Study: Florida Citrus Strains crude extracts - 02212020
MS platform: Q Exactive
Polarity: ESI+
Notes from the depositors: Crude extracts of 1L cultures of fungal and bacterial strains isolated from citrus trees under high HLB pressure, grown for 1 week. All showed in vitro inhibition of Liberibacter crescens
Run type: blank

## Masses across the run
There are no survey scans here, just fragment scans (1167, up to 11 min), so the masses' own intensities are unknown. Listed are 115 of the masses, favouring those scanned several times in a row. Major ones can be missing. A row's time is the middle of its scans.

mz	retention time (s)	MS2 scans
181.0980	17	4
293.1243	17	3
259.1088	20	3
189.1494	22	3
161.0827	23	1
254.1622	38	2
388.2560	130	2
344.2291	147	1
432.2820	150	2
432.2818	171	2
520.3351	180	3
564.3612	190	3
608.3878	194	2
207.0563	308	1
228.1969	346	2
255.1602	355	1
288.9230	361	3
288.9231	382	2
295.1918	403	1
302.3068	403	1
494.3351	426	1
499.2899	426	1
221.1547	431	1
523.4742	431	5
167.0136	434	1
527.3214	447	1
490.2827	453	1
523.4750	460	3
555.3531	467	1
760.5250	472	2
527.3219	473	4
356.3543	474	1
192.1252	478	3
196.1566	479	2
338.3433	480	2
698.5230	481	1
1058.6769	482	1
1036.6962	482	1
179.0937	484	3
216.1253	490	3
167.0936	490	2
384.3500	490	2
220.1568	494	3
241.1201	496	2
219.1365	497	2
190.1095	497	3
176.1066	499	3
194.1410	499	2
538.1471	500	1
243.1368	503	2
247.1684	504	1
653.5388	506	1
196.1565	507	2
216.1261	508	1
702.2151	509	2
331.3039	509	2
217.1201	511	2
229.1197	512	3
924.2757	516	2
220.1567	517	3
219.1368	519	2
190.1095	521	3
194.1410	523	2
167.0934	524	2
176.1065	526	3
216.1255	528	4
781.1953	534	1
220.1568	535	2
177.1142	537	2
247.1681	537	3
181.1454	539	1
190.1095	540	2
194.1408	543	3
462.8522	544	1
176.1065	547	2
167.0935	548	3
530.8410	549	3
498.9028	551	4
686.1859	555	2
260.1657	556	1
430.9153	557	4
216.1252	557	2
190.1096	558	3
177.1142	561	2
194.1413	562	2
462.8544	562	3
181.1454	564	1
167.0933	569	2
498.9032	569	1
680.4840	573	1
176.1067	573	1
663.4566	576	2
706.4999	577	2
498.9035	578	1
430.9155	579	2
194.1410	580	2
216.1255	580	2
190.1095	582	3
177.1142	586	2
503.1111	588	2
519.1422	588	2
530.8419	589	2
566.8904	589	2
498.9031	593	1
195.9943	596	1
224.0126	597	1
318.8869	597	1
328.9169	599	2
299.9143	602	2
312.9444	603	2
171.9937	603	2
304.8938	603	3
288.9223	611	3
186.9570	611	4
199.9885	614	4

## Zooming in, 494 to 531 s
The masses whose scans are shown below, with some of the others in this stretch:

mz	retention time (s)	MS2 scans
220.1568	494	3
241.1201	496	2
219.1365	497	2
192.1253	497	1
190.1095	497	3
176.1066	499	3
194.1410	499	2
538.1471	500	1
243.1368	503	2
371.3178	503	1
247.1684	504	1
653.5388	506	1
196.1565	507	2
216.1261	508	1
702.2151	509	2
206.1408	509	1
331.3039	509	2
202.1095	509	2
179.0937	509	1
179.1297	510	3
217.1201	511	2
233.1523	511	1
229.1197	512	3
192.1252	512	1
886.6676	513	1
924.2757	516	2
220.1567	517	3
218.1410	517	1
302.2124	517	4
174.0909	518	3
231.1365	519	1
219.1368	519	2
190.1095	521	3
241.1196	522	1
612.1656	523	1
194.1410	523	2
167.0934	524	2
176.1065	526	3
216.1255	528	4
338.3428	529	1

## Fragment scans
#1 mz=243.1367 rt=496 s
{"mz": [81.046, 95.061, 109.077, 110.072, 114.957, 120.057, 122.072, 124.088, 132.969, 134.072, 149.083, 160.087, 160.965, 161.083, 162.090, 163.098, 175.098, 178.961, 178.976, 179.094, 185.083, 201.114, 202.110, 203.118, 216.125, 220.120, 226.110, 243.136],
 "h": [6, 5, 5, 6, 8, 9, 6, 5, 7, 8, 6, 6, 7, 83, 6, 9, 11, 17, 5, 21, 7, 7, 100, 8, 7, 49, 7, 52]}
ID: The ion is C12H15N6+. This ion alone may not settle the call. Estimated probability 0.97.

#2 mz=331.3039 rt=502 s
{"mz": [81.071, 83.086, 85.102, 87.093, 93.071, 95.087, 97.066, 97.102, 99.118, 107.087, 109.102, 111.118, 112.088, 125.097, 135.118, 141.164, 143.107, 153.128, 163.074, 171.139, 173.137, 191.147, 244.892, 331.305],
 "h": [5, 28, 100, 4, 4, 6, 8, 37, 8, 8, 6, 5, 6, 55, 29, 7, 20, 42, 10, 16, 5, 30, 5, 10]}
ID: Fragments with one fitting formula: 125.097 C8H13O+, 99.118 C7H15+, 97.102 C7H13+, 85.102 C6H13+, 83.086 C6H11+. No confident formula. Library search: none.

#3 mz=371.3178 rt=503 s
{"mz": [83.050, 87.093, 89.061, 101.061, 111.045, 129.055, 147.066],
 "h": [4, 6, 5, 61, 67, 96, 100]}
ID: C22H42O4, [M+H]+: Di(2-ethylhexyl) adipate or an isomer (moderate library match). C(CCC)C(CC)COC(=O)CCCCC(=O)OCC(CC)CCCC. Class: Fatty Acyls.

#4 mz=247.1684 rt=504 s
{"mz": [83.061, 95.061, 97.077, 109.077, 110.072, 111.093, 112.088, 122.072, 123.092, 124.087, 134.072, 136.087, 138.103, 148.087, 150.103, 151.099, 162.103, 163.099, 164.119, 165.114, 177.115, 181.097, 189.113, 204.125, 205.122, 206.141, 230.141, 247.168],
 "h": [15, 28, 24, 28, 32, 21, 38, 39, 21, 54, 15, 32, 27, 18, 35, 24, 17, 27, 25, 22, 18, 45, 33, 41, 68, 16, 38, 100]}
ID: Losses from the precursor: NH3 to 230.141, C3H6 to 205.122. Best ion formula, uncertain: C12H19N6+. Estimated probability 0.75.

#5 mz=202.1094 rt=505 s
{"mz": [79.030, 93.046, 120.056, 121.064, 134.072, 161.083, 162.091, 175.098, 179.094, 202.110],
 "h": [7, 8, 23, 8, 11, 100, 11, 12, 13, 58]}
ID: The ion is C10H12N5+. Estimated probability 0.99.

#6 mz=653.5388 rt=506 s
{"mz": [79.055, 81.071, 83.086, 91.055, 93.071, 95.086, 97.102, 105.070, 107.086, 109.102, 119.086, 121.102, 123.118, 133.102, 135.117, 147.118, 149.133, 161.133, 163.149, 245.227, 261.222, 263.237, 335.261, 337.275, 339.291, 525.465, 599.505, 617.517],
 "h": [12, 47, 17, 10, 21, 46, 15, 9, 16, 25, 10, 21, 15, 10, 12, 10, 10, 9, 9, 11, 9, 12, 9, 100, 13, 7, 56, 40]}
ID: Best ion formula, uncertain: C39H73O7+.

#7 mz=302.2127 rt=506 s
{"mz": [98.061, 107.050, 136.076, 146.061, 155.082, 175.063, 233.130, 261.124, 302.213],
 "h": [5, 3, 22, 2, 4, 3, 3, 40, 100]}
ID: Fragments with one fitting formula: 136.076 C8H10NO+, 107.050 C7H7O+, 98.061 C5H8NO+. Possible markers: 136.076 (tyrosine immonium). No confident formula. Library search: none.

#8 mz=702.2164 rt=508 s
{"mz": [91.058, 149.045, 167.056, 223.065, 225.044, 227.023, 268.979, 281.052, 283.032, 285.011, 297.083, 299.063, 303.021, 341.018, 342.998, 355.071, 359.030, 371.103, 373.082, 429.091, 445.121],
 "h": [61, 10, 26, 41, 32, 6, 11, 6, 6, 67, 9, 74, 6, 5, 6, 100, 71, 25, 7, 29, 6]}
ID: Likely siloxane background ion. Estimated probability 0.95.

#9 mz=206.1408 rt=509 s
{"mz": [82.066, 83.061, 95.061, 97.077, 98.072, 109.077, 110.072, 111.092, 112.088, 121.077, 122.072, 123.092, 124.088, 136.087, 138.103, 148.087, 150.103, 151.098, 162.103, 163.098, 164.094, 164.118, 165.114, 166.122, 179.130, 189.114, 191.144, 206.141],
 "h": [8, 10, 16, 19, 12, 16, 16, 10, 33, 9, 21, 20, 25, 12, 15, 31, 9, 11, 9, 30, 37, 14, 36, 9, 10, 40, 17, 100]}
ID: The ion is C10H16N5+. Estimated probability 0.97.

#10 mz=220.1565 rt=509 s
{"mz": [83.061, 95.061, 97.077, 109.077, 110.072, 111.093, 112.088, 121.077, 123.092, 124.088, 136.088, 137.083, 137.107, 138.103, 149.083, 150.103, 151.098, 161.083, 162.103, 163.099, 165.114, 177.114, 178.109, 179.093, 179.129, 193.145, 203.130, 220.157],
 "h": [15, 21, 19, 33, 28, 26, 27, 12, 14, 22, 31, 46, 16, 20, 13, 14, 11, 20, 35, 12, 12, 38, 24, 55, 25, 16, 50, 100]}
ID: Losses from the precursor: NH3 to 203.130, HCN to 193.145, C3H6 to 178.109, C3H9N to 161.083. Best ion formula, uncertain: C11H18N5+. Estimated probability 0.52.

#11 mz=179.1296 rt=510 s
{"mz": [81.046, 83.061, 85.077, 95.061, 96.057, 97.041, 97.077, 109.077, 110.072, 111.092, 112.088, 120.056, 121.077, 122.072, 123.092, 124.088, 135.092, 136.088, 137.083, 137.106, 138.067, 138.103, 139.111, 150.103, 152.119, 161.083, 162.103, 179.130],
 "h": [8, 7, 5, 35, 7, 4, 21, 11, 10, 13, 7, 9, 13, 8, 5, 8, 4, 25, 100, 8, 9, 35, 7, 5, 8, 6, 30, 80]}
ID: The ion is C9H15N4+. Estimated probability 0.99.

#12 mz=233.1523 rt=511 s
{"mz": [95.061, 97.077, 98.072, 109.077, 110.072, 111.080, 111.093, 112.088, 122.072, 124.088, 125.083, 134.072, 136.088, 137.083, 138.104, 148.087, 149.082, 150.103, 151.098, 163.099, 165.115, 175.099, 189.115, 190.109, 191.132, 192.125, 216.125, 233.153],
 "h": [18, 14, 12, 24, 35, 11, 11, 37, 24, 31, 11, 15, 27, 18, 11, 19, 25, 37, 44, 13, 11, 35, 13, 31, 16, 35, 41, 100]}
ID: The ion is C11H17N6+. This ion alone may not settle the call. Estimated probability 0.96.

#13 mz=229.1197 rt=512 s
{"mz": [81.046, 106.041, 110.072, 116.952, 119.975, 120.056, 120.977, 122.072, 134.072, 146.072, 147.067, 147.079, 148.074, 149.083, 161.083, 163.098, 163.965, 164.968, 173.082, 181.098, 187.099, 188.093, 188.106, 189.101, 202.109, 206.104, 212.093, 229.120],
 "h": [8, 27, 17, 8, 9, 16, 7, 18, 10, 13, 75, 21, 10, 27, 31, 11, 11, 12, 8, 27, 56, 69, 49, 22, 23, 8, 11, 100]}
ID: Losses from the precursor: NH3 to 212.093, HCN to 202.109. Best ion formula, uncertain: C11H13N6+. Estimated probability 0.57.

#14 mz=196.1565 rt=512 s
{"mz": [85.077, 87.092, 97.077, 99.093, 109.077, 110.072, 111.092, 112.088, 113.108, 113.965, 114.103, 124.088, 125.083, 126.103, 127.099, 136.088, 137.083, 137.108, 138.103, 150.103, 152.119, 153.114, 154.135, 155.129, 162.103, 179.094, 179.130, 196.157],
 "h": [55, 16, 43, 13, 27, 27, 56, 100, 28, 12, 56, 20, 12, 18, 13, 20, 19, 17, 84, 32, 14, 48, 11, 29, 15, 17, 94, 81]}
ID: The ion is C9H18N5+. Estimated probability 0.98.

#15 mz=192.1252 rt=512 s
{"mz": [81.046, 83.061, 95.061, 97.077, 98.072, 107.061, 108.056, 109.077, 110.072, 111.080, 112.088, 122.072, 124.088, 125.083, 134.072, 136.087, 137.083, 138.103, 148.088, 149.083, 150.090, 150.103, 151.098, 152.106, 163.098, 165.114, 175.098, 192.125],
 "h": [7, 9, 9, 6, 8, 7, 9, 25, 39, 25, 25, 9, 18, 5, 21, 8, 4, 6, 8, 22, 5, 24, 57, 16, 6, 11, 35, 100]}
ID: The ion is C9H14N5+. Estimated probability 1.00.

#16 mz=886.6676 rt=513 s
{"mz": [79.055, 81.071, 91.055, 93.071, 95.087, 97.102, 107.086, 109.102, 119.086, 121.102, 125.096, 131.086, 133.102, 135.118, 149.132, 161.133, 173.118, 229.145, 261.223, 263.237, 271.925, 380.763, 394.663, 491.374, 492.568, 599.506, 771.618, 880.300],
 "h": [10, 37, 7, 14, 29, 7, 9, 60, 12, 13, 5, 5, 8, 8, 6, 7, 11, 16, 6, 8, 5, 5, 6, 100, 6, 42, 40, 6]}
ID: Fragments with one fitting formula: 121.102 C9H13+, 109.102 C8H13+, 95.087 C7H11+, 93.071 C7H9+, 81.071 C6H9+. No confident formula. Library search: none.

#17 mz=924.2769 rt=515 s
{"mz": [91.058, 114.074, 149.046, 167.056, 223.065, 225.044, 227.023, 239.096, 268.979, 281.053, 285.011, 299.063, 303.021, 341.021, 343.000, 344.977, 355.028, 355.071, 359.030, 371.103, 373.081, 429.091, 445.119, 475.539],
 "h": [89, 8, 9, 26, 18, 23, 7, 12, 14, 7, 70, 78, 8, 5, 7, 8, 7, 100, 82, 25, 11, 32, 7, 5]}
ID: Likely siloxane background ion. Estimated probability 0.95.

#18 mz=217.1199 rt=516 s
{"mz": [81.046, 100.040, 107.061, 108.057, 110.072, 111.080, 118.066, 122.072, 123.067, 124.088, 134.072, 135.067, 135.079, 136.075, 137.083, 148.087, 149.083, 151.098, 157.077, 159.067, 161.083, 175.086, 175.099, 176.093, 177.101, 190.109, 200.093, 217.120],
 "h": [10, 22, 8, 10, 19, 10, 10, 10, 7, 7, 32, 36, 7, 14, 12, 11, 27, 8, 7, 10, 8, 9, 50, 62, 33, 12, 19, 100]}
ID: Losses from the precursor: NH3 to 200.093, HCN to 190.109. Best ion formula, uncertain: C10H13N6+. Estimated probability 0.74.

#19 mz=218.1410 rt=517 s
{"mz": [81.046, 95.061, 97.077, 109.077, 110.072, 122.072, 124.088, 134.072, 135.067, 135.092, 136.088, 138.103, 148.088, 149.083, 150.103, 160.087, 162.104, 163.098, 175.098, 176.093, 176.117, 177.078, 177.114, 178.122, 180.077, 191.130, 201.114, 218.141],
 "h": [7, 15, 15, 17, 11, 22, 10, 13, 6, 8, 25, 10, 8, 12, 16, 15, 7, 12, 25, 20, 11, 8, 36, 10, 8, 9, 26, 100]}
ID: Losses from the precursor: NH3 to 201.114, HCN to 191.130. Best ion formula, uncertain: C11H16N5+. This spectrum alone may not be enough to confirm it. Estimated probability 0.83.

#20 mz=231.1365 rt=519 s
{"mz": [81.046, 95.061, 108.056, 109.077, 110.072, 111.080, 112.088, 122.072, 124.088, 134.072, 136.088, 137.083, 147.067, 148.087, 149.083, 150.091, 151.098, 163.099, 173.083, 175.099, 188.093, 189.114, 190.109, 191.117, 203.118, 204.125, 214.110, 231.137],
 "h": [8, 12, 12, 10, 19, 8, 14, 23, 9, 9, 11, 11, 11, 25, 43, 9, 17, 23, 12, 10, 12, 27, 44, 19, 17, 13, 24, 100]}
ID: The ion is C11H15N6+. This ion alone may not settle the call. Estimated probability 0.97.

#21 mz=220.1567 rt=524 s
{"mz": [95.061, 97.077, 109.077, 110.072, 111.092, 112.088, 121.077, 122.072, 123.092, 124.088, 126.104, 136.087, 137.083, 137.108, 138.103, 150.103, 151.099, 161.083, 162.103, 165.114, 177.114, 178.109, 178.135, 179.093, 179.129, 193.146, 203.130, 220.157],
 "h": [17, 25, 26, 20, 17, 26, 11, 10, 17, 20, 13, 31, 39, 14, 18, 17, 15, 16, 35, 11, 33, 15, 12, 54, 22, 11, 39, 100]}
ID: Losses from the precursor: NH3 to 203.130, HCN to 193.146, C3H6 to 178.109, C3H9N to 161.083. Best ion formula, uncertain: C11H18N5+. Estimated probability 0.52.

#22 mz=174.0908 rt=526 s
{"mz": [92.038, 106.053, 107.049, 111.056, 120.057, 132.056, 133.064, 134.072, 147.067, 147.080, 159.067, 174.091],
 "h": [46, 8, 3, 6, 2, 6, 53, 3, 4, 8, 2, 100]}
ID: Losses from the precursor: HCN to 147.080. Fragments with one fitting formula: 147.067 C7H7N4+, 134.072 C7H8N3+, 132.056 C7H6N3+. No confident formula. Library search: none.

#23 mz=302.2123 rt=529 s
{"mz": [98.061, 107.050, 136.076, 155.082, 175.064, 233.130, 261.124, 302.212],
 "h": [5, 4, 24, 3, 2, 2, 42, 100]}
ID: Fragments with one fitting formula: 136.076 C8H10NO+, 107.050 C7H7O+, 98.061 C5H8NO+. Possible markers: 136.076 (tyrosine immonium). No confident formula. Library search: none.

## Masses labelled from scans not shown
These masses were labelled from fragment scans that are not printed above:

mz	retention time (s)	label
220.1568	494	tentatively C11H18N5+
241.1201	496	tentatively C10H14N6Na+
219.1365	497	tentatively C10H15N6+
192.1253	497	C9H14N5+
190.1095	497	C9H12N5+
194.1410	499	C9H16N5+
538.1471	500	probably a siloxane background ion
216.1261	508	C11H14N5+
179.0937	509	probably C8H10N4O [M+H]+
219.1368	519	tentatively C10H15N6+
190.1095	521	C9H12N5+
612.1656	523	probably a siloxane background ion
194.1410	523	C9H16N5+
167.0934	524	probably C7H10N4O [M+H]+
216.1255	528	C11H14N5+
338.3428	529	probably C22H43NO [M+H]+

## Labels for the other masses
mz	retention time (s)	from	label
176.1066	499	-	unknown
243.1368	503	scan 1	probably C12H15N6+
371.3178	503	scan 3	tentatively Di(2-ethylhexyl) adipate or an isomer, C22H42O4 [M+H]+, usually a lab contaminant
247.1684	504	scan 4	tentatively C12H19N6+
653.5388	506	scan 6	tentatively C39H73O7+
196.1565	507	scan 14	C9H18N5+
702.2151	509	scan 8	probably a siloxane background ion
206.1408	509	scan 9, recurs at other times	C10H16N5+ (perhaps background, or a peak's tail)
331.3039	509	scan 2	unknown
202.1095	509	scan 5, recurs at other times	C10H12N5+ (perhaps background, or a peak's tail)
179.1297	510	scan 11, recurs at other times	C9H15N4+ (perhaps background, or a peak's tail)
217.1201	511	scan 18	tentatively C10H13N6+
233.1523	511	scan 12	probably C11H17N6+
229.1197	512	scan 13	tentatively C11H13N6+
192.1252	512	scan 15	C9H14N5+
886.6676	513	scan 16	unknown
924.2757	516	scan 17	probably a siloxane background ion
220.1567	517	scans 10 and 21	tentatively C11H18N5+
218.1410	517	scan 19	tentatively C11H16N5+
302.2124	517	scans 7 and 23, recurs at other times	unknown (perhaps background, or a peak's tail)
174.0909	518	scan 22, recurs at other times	unknown (perhaps background, or a peak's tail)
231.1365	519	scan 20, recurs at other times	probably C11H15N6+ (perhaps background, or a peak's tail)
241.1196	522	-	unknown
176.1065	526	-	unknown